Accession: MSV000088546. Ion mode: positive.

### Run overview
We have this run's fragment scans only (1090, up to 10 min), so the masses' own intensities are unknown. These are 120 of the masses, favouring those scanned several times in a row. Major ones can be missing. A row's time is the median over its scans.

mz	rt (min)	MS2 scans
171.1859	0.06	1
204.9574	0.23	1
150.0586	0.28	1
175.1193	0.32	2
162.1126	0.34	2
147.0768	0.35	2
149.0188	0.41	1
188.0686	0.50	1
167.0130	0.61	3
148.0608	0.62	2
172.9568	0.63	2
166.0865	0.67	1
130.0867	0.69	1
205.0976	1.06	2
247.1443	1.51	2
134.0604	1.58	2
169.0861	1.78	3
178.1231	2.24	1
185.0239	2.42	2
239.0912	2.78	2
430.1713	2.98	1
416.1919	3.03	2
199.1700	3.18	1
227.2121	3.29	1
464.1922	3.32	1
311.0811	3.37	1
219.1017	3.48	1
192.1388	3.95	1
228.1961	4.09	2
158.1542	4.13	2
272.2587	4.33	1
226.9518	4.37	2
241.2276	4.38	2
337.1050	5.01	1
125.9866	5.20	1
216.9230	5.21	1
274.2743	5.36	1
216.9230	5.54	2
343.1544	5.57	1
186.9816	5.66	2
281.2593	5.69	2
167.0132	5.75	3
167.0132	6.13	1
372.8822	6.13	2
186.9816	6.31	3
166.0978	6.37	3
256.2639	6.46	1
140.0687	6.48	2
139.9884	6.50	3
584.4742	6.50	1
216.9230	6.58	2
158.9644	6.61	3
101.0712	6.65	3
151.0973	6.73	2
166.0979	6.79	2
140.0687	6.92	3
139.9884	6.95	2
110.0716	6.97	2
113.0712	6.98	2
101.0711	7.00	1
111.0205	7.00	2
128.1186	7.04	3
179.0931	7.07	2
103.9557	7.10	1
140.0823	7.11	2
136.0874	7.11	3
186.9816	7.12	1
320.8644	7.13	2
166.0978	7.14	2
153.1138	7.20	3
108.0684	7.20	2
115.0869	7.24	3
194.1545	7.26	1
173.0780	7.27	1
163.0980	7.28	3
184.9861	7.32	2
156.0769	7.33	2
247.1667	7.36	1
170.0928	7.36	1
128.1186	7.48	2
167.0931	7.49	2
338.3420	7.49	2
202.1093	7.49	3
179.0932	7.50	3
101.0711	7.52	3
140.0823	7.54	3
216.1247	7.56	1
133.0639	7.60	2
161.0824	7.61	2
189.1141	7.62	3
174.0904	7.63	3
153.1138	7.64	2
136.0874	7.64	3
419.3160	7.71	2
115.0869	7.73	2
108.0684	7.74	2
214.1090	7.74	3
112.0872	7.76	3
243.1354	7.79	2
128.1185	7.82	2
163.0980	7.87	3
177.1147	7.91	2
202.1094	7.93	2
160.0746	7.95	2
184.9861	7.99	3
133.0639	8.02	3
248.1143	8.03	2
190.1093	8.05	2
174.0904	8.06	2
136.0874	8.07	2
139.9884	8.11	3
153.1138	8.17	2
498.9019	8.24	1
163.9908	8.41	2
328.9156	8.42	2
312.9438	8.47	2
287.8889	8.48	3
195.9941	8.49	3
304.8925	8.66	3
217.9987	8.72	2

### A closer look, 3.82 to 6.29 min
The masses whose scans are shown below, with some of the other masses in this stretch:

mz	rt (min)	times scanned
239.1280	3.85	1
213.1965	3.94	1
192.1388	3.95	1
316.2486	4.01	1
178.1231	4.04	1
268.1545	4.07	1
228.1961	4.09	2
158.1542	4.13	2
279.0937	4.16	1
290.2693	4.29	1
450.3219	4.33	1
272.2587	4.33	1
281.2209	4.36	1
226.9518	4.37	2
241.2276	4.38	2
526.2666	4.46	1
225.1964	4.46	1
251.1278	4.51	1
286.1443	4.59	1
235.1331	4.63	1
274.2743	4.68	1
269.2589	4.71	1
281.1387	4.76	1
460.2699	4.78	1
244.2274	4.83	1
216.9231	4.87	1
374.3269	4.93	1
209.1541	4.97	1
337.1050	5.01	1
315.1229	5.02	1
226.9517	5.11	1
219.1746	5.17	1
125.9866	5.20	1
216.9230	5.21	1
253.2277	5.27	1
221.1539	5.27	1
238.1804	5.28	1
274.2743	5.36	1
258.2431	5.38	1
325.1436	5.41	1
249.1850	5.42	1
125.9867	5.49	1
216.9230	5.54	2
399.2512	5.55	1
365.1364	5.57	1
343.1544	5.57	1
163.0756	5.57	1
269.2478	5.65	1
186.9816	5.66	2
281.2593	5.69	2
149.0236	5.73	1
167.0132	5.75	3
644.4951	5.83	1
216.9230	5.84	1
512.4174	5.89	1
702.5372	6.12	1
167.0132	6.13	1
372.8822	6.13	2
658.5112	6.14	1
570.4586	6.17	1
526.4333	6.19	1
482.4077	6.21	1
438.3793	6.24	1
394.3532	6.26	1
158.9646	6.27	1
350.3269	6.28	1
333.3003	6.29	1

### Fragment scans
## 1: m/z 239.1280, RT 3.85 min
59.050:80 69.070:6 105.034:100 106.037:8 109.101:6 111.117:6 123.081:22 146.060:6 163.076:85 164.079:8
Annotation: C13H19O4+; most likely C13H18O4 as [M+H]+. No structure assigned. Estimated probability 0.94.
Chance of each structure for C13H18O4 [M+H]+: 2-[2-(2-methoxyethoxy)ethoxy]-1-phenylethanone, COCCOCCOCC(=O)c1ccccc1: 14%; 1-(2-hydroxypropoxy)propan-2-yl benzoate, CC(O)COCC(C)OC(=O)c1ccccc1: 9%; not listed: 77%
Assigned peaks: 59.050: C3H7O+; 69.070: C5H9+; 105.034: C7H5O+; 109.101: C8H13+; 111.117: C8H15+; 123.081: C8H11O+; 163.076: C10H11O2+ (C3H8O2 lost)

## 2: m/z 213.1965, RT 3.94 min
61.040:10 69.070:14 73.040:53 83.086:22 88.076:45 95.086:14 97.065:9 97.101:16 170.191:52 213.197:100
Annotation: C12H25N2O+; most likely C12H24N2O as [M+H]+. No structure assigned. Estimated probability 0.91.
Chance of each structure for C12H24N2O [M+H]+: C=CCCCCCCCCCNC(N)=O (in silico): 20%; 5-nonyl-4,5-dihydro-1,3-oxazol-2-amine, CCCCCCCCCC1CN=C(N)O1: 5%; not listed: 75%
Assigned peaks: 69.070: C5H9+; 73.040: C2H5N2O+; 83.086: C6H11+; 88.076: C4H10NO+; 95.086: C7H11+; 97.065: C6H9O+; 97.101: C7H13+; 170.191: C11H24N+ (HNCO lost); 213.197: C12H25N2O+ (precursor)

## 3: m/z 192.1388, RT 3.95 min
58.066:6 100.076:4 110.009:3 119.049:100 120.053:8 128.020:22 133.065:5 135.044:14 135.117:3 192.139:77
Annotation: Ion formula C12H18NO+; adduct and structure open. Estimated probability 1.00. Class: Benzene and substituted derivatives.
Assigned peaks: 58.066: C3H8N+; 100.076: C5H10NO+ (C7H8 lost); 119.049: C8H7O+ (C4H11N lost); 133.065: C9H9O+ (C3H9N lost); 192.139: C12H18NO+ (precursor)

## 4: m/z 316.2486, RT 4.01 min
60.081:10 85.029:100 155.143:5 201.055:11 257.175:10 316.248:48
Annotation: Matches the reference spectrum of CAR 10:0: C17H33NO4, ion [M+H]+. (acylcarnitine).
Assigned peaks: 60.081: C3H10N+; 85.029: C4H5O2+; 155.143: C10H19O+; 257.175: C14H25O4+ (C3H9N lost); 316.248: C17H34NO4+ (precursor)

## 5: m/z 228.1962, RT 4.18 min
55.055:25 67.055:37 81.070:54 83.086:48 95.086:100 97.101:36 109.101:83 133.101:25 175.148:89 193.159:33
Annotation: Ion formula C13H26NO2+; adduct and structure open. Estimated probability 1.00. Class: Fatty Acyls.
Assigned peaks: 55.055: C4H7+; 67.055: C5H7+; 81.070: C6H9+; 83.086: C6H11+; 95.086: C7H11+; 97.101: C7H13+; 109.101: C8H13+; 133.101: C10H13+; 175.148: C13H19+ (2 H2O + NH3 lost); 193.159: C13H21O+ (H2O + NH3 lost)

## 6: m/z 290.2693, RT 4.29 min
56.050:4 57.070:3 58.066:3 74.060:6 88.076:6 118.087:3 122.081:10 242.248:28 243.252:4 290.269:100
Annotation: Ion formula C16H36NO3+; adduct and structure open. Estimated probability 0.99. Class: Organonitrogen compounds.
Assigned peaks: 56.050: C3H6N+; 57.070: C4H9+; 58.066: C3H8N+; 74.060: C3H8NO+; 88.076: C4H10NO+; 118.087: C5H12NO2+; 122.081: C4H12NO3+; 242.248: C15H32NO+ (CH4O2 lost); 290.269: C16H36NO3+ (precursor)

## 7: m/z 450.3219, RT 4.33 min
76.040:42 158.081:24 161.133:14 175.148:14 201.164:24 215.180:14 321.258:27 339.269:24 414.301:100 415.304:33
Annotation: [M+H]+ of C26H43NO5: Glycoursodeoxycholic acid, CC(CCC(=O)NCC(=O)O)C1CCC2C3C(O)CC4CC(O)CCC4(C)C3CCC12C, or an isomer much like it. Estimated probability 0.99. Class: Steroids and steroid derivatives.
Chance of each structure for C26H43NO5 [M+H]+: Glycoursodeoxycholic acid, CC(CCC(=O)NCC(=O)O)C1CCC2C3C(O)CC4CC(O)CCC4(C)C3CCC12C: 40%; glycodeoxycholic acid, CC(CCC(=O)NCC(=O)O)C1CCC2C3CCC4CC(O)CCC4(C)C3CC(O)C12C: 6%; Glycohyodeoxycholic acid, CC(CCC(=O)NCC(=O)O)C1CCC2C3CC(O)C4CC(O)CCC4(C)C3CCC12C: 5%; not listed: 49%
Assigned peaks: 76.040: C2H6NO2+; 158.081: C7H12NO3+; 161.133: C12H17+; 175.148: C13H19+; 201.164: C15H21+; 215.180: C16H23+; 321.258: C24H33+; 339.269: C24H35O+; 414.301: C26H40NO3+ (2 H2O lost)

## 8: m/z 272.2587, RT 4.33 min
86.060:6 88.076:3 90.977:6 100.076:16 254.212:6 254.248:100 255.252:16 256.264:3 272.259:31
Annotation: C16H34NO2+; most likely C16H33NO2 as [M+H]+. No structure assigned. Estimated probability 0.79.
Chance of each structure for C16H33NO2 [M+H]+: CCCCCCCCCCCCN1CCOC(O)C1 (in silico): 11%; not listed: 89%
Assigned peaks: 86.060: C4H8NO+; 100.076: C5H10NO+; 254.248: C16H32NO+ (H2O lost); 272.259: C16H34NO2+ (precursor)

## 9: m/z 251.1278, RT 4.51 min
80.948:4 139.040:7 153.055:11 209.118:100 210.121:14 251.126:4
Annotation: Ion formula C14H19O4+; adduct and structure open. Estimated probability 1.00.
Chance of each structure: CCCCCc1oc(CCC(=O)O)c(C(=O)O)c1C as [M+H-H2O]+: 12%; (7-methoxy-2,2-dimethyl-3,4-dihydrochromen-6-yl) acetate, COc1cc2c(cc1OC(C)=O)CCC(C)(C)O2 as [M+H]+: 10%; not listed: 78%
Assigned peaks: 139.040: C7H7O3+; 153.055: C8H9O3+ (C6H10O lost); 209.118: C12H17O3+ (C2H2O lost); 251.126: C14H19O4+ (precursor)

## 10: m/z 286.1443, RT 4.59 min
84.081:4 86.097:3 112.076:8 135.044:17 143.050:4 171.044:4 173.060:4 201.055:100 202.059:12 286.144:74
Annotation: C17H19NO3, seen as [M+H]+. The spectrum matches Piperine, C(C=Cc1ccc2c(c1)OCO2)=CC(=O)N1CCCCC1 (MSI level 2). Compound class: Alkaloids and derivatives.
Assigned peaks: 84.081: C5H10N+ tetrahydropyridinium (piperidine type); 86.097: C5H12N+ (piece *N1CCCCC1); 112.076: C6H10NO+ (piece *C(=O)N1CCCCC1); 135.044: C8H7O2+; 143.050: C10H7O+; 171.044: C11H7O2+; 173.060: C11H9O2+ (piece *C=CC=Cc1ccc2c(c1)OCO2); 201.055: C12H9O3+ (piece *C(=O)C=CC=Cc1ccc2c(c1)OCO2); 286.144: C17H20NO3+ (precursor)

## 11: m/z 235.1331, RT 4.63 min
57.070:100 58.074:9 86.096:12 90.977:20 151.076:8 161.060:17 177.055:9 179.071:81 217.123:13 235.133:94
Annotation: Formula only (level 4): ion C14H19O3+; adduct uncertain.
Assigned peaks: 57.070: C4H9+; 151.076: C9H11O2+ (C5H8O lost); 161.060: C10H9O2+ (C4H10O lost); 177.055: C10H9O3+ (C4H10 lost); 179.071: C10H11O3+ (C4H8 lost); 217.123: C14H17O2+ (H2O lost); 235.133: C14H19O3+ (precursor)

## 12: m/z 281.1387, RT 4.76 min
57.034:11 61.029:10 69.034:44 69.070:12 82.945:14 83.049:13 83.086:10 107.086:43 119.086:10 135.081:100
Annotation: Ion formula C15H21O5+; adduct and structure open. Estimated probability 1.00.
Chance of each structure for C15H22O6 [M+H-H2O]+: Cc1ccc(C2OC(CO)C(O)C(C(O)CO)O2)cc1C: 27%; Cc1ccc(C2OCC(O)C(C(O)C(O)CO)O2)cc1C: 9%; Cc1ccc(C2OCC(O)C(C(O)C(O)CO)O2)c(C)c1: 7%; not listed: 57%
Assigned peaks: 57.034: C3H5O+; 61.029: C2H5O2+; 69.034: C4H5O+; 69.070: C5H9+; 83.049: C5H7O+; 83.086: C6H11+; 107.086: C8H11+; 119.086: C9H11+; 135.081: C9H11O+

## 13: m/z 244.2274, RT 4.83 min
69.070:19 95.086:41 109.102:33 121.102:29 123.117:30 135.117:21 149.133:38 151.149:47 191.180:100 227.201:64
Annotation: Ion formula C14H30NO2+; adduct and structure open. Estimated probability 1.00.
Assigned peaks: 69.070: C5H9+; 95.086: C7H11+; 109.102: C8H13+; 121.102: C9H13+; 123.117: C9H15+; 149.133: C11H17+; 151.149: C11H19+; 191.180: C14H23+ (2 H2O + NH3 lost); 227.201: C14H27O2+ (NH3 lost)

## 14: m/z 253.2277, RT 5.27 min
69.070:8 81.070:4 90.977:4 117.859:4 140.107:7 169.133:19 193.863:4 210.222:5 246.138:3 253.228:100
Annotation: Ion formula C15H29N2O+; adduct and structure open. Estimated probability 0.91.
Chance of each structure for C15H29N2O [M]+: CC1(C)C2CCC(C2)C1(C)NC(=O)C[N+](C)(C)C: 11%; not listed: 89%
Assigned peaks: 69.070: C5H9+; 81.070: C6H9+; 140.107: C8H14NO+; 169.133: C9H17N2O+ (C6H12 lost); 210.222: C14H28N+ (HNCO lost); 253.228: C15H29N2O+ (precursor)

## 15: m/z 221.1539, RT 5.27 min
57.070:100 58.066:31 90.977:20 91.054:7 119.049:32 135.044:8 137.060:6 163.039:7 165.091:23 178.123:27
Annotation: [M+H]+ of C14H20O2, probably 2,6-Di-tert-butyl-1,4-benzoquinone, CC(C)(C)C1=CC(=O)C=C(C(C)(C)C)C1=O. Estimated probability 0.83.
Chance of each structure for C14H20O2 [M+H]+: 2,6-Di-tert-butyl-1,4-benzoquinone, CC(C)(C)C1=CC(=O)C=C(C(C)(C)C)C1=O: 83%; CC(C)(C)C1=CC(=O)C(C(C)(C)C)=CC1=O: 7%; not listed: 10%
Assigned peaks: 57.070: C4H9+ (piece *C(C)(C)C); 91.054: C7H7+; 119.049: C8H7O+; 135.044: C8H7O2+ (C6H14 lost); 137.060: C8H9O2+ (C6H12 lost); 165.091: C10H13O2+ (piece *C1=CC(=O)C=C(C(C)(C)C)C1=O)

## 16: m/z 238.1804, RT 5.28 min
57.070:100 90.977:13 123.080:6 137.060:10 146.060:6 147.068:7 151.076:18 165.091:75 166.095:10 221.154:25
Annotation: Elutes with scan 15, and the two masses fit one molecule, C14H20O2, as [M+H]+ there and [M+NH4]+ here. So this ion is probably C14H24NO2+.
Assigned peaks: 57.070: C4H9+; 123.080: C8H11O+; 137.060: C8H9O2+; 151.076: C9H11O2+ (C5H13N lost); 165.091: C10H13O2+ (C4H11N lost); 221.154: C14H21O2+ (NH3 lost)

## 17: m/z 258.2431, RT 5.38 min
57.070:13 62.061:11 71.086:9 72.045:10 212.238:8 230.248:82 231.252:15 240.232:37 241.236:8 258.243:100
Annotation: C15H32NO2+; most likely C15H31NO2 as [M+H]+. No structure assigned. Estimated probability 0.93. Class: Carboxylic acids and derivatives.
Chance of each structure for C15H31NO2 [M+H]+: CCCCCCCCCCCCN(C=O)CCO (in silico): 20%; not listed: 80%
Assigned peaks: 57.070: C4H9+; 62.061: C2H8NO+; 71.086: C5H11+; 72.045: C3H6NO+; 212.238: C14H30N+ (CH2O2 lost); 230.248: C14H32NO+ (CO lost); 240.232: C15H30NO+ (H2O lost); 258.243: C15H32NO2+ (precursor)

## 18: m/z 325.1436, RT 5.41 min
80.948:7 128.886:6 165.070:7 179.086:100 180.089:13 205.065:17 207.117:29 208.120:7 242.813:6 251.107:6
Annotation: C20H21O4+; most likely C20H20O4 as [M+H]+. No structure assigned. Estimated probability 0.96.
Assigned peaks: 165.070: C13H9+; 179.086: C14H11+; 205.065: C15H9O+; 207.117: C16H15+; 251.107: C17H15O2+ (C3H6O2 lost)

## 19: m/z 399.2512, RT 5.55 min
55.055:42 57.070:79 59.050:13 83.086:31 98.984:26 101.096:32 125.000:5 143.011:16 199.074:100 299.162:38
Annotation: Best structure, with high confidence: Tri(butoxyethyl)phosphate, CCCCOCCOP(=O)(OCCOCCCC)OCCOCCCC (C18H39O7P, [M+H]+). Estimated probability 0.96. Class: Organic phosphoric acids and derivatives.
Chance of each structure for C18H39O7P [M+H]+: Tri(butoxyethyl)phosphate, CCCCOCCOP(=O)(OCCOCCCC)OCCOCCCC: 96%; not listed: 4%
Assigned peaks: 55.055: C4H7+; 57.070: C4H9+ (piece *CCCC); 59.050: C3H7O+; 83.086: C6H11+; 98.984: H4O4P+; 101.096: C6H13O+ (piece *CCOCCCC); 125.000: C2H6O4P+; 143.011: C2H8O5P+; 199.074: C6H16O5P+; 299.162: C12H28O6P+ (piece *OP(=O)(OCCOCCCC)OCCOCCCC)

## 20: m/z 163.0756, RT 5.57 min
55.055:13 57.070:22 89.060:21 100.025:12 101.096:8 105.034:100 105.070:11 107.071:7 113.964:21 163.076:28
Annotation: Ion formula C10H11O2+; adduct and structure open. Estimated probability 0.98.
Assigned peaks: 55.055: C4H7+; 105.034: C7H5O+ (C3H6O lost); 105.070: C8H9+ (C2H2O2 lost); 163.076: C10H11O2+ (precursor)

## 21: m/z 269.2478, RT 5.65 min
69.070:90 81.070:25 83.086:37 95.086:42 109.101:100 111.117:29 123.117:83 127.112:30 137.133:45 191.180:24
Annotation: C17H33O2+; most likely C17H32O2 as [M+H]+. No structure assigned. Estimated probability 0.86.
Chance of each structure for C17H32O2 [M+H]+: CC(O)CC1C(C)(O)CCC2C(C)(C)CCCC21C: 16%; not listed: 84%
Assigned peaks: 69.070: C5H9+; 81.070: C6H9+; 83.086: C6H11+; 95.086: C7H11+; 109.101: C8H13+; 111.117: C8H15+; 123.117: C9H15+; 127.112: C8H15O+; 137.133: C10H17+; 191.180: C14H23+

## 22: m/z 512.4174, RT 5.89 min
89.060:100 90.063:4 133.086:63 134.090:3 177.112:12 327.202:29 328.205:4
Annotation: C26H58NO8+; most likely C26H54O8 as [M+NH4]+. No structure assigned. Estimated probability 0.96. Class: Organooxygen compounds.
Assigned peaks: 89.060: C4H9O2+; 133.086: C6H13O3+; 177.112: C8H17O4+; 327.202: C14H31O8+

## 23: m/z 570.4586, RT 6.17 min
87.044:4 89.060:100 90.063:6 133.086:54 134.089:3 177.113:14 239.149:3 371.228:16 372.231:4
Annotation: C29H64NO9+; most likely C29H60O9 as [M+NH4]+. No structure assigned. Estimated probability 0.96. Class: Organooxygen compounds.
Chance of each structure for C29H60O9 [M+NH4]+: CCCCCCCCCCCC(C)OCCOCCOCCOCCOCCOCCOCCOCCO: 26%; CCCCCCCCCCCCCOCCOCCOCCOCCOCCOCCOCCOCCO: 14%; CCCCCCCCCCC(CC)OCCOCCOCCOCCOCCOCCOCCOCCO (in silico): 4%; CCCCCCC(CCCCCC)OCCOCCOCCOCCOCCOCCOCCOCCO (in silico): 3%; not listed: 53%
Assigned peaks: 87.044: C4H7O2+; 89.060: C4H9O2+; 133.086: C6H13O3+; 177.113: C8H17O4+; 371.228: C16H35O9+

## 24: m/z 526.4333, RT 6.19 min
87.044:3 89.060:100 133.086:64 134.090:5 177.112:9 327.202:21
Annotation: C27H60NO8+; most likely C27H56O8 as [M+NH4]+. No structure assigned. Estimated probability 0.97. Class: Organooxygen compounds.
Chance of each structure for C27H56O8 [M+NH4]+: CCCCCCCCCCCCCOCCOCCOCCOCCOCCOCCOCCO: 19%; CCCCCCCCCCCC(C)OCCOCCOCCOCCOCCOCCOCCO (in silico): 10%; not listed: 71%
Assigned peaks: 327.202: C14H31O8+

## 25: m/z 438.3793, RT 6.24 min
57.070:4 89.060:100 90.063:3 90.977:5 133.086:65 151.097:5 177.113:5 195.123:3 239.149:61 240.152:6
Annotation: C23H52NO6+; most likely C23H48O6 as [M+NH4]+. No structure assigned. Estimated probability 0.90. Class: Organooxygen compounds.
Chance of each structure for C23H48O6 [M+NH4]+: 2-[2-[2-[2-(2-tridecoxyethoxy)ethoxy]ethoxy]ethoxy]ethanol, CCCCCCCCCCCCCOCCOCCOCCOCCOCCO: 13%; CCCCCCCCCCCC(C)OCCOCCOCCOCCOCCO (in silico): 8%; CCCCCCCC(CCCCC)OCCOCCOCCOCCOCCO: 3%; not listed: 76%
Assigned peaks: 57.070: C4H9+; 151.097: C6H15O4+; 239.149: C10H23O6+

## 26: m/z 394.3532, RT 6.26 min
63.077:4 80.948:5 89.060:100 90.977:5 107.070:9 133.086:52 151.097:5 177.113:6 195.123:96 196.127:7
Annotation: C21H48NO5+; most likely C21H44O5 as [M+NH4]+. No structure assigned. Estimated probability 0.97. Class: Organooxygen compounds.
Chance of each structure for C21H44O5 [M+NH4]+: 2-[2-[2-(2-tridecoxyethoxy)ethoxy]ethoxy]ethanol, CCCCCCCCCCCCCOCCOCCOCCOCCO: 13%; 2-[2-[2-(2-tridecan-7-yloxyethoxy)ethoxy]ethoxy]ethanol, CCCCCCC(CCCCCC)OCCOCCOCCOCCO: 6%; CCCCCCCCCCCC(C)OCCOCCOCCOCCO (in silico): 4%; not listed: 77%
Assigned peaks: 107.070: C4H11O3+; 151.097: C6H15O4+; 195.123: C8H19O5+

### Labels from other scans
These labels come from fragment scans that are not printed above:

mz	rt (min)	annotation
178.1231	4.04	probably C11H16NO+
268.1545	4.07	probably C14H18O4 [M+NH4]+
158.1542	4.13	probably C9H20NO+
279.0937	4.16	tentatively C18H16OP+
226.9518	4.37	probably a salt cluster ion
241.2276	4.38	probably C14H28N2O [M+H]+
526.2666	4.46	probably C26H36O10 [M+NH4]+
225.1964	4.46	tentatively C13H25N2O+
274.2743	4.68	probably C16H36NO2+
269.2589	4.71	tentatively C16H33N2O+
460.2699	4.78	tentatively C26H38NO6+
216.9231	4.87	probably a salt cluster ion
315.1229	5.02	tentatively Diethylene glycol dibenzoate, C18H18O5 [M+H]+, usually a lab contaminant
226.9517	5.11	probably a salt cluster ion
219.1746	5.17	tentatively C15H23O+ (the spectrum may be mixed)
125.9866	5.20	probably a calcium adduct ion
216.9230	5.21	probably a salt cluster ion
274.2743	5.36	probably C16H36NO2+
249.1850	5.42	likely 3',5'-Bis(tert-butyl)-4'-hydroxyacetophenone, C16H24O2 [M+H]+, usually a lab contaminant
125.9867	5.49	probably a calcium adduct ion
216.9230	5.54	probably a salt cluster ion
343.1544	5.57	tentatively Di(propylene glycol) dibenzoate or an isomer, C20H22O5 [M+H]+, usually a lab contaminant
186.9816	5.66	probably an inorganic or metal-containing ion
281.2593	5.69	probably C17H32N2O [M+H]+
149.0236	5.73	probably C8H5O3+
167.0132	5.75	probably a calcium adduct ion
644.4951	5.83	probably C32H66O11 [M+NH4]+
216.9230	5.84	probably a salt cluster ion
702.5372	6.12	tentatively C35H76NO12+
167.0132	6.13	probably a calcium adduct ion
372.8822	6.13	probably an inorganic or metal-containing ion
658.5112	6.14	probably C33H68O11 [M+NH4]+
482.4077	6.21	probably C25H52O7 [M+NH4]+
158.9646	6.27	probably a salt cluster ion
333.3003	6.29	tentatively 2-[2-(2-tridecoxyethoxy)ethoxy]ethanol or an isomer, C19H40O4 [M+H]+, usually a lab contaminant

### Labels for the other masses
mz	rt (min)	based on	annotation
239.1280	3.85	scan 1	probably C13H18O4 [M+H]+
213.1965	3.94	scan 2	probably C12H24N2O [M+H]+
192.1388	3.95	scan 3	C12H18NO+
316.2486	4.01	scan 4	putatively CAR 10:0, C17H33NO4 [M+H]+
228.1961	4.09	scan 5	C13H26NO2+
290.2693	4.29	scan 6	C16H36NO3+
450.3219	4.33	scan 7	Glycoursodeoxycholic acid or an isomer, C26H43NO5 [M+H]+
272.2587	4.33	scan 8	probably C16H33NO2 [M+H]+
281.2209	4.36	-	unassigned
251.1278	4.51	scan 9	C14H19O4+
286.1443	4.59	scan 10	putatively Piperine, C17H19NO3 [M+H]+
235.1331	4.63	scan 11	C14H19O3+
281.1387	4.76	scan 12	C15H21O5+
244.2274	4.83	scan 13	C14H30NO2+
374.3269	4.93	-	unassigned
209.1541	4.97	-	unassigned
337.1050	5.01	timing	probably [M+Na]+ of the molecule that gives 315.1229 (tentatively Diethylene glycol dibenzoate), usually a lab contaminant
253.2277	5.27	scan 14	C15H29N2O+
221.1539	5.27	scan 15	likely 2,6-Di-tert-butyl-1,4-benzoquinone, C14H20O2 [M+H]+, usually a lab contaminant
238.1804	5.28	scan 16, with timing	probably [M+NH4]+ of the molecule that gives 221.1539 (likely 2,6-Di-tert-butyl-1,4-benzoquinone), usually a lab contaminant
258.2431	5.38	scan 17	probably C15H31NO2 [M+H]+
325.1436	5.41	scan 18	probably C20H20O4 [M+H]+
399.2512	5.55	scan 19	Tri(butoxyethyl)phosphate, C18H39O7P [M+H]+, usually a lab contaminant
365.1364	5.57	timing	probably [M+Na]+ of the molecule that gives 343.1544 (tentatively Di(propylene glycol) dibenzoate or an isomer), usually a lab contaminant
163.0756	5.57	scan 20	C10H11O2+
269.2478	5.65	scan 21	probably C17H32O2 [M+H]+
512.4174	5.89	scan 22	probably C26H54O8 [M+NH4]+, in a PEG-type series, so probably a contaminant
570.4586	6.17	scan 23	probably C29H60O9 [M+NH4]+
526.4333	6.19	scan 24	probably C27H56O8 [M+NH4]+
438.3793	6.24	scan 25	probably C23H48O6 [M+NH4]+
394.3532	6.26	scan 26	probably C21H44O5 [M+NH4]+
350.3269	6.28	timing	probably [M+NH4]+ of the molecule that gives 333.3003 (tentatively 2-[2-(2-tridecoxyethoxy)ethoxy]ethanol or an isomer), usually a lab contaminant

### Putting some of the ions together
- At 5.02 min, 2 masses probably come from one molecule, tentatively Diethylene glycol dibenzoate (C18H18O5), usually a lab contaminant: 315.1229 [M+H]+ and 337.1050 [M+Na]+.
- At 5.27 min, 2 masses probably come from one molecule, likely 2,6-Di-tert-butyl-1,4-benzoquinone (C14H20O2), usually a lab contaminant: 221.1539 [M+H]+ and 238.1804 [M+NH4]+.
- At 5.57 min, 2 masses probably come from one molecule, tentatively Di(propylene glycol) dibenzoate or an isomer (C20H22O5), usually a lab contaminant: 343.1544 [M+H]+ and 365.1364 [M+Na]+.
- At 6.29 min, 2 masses probably come from one molecule, tentatively 2-[2-(2-tridecoxyethoxy)ethoxy]ethanol or an isomer (C19H40O4), usually a lab contaminant: 333.3003 [M+H]+ and 350.3269 [M+NH4]+.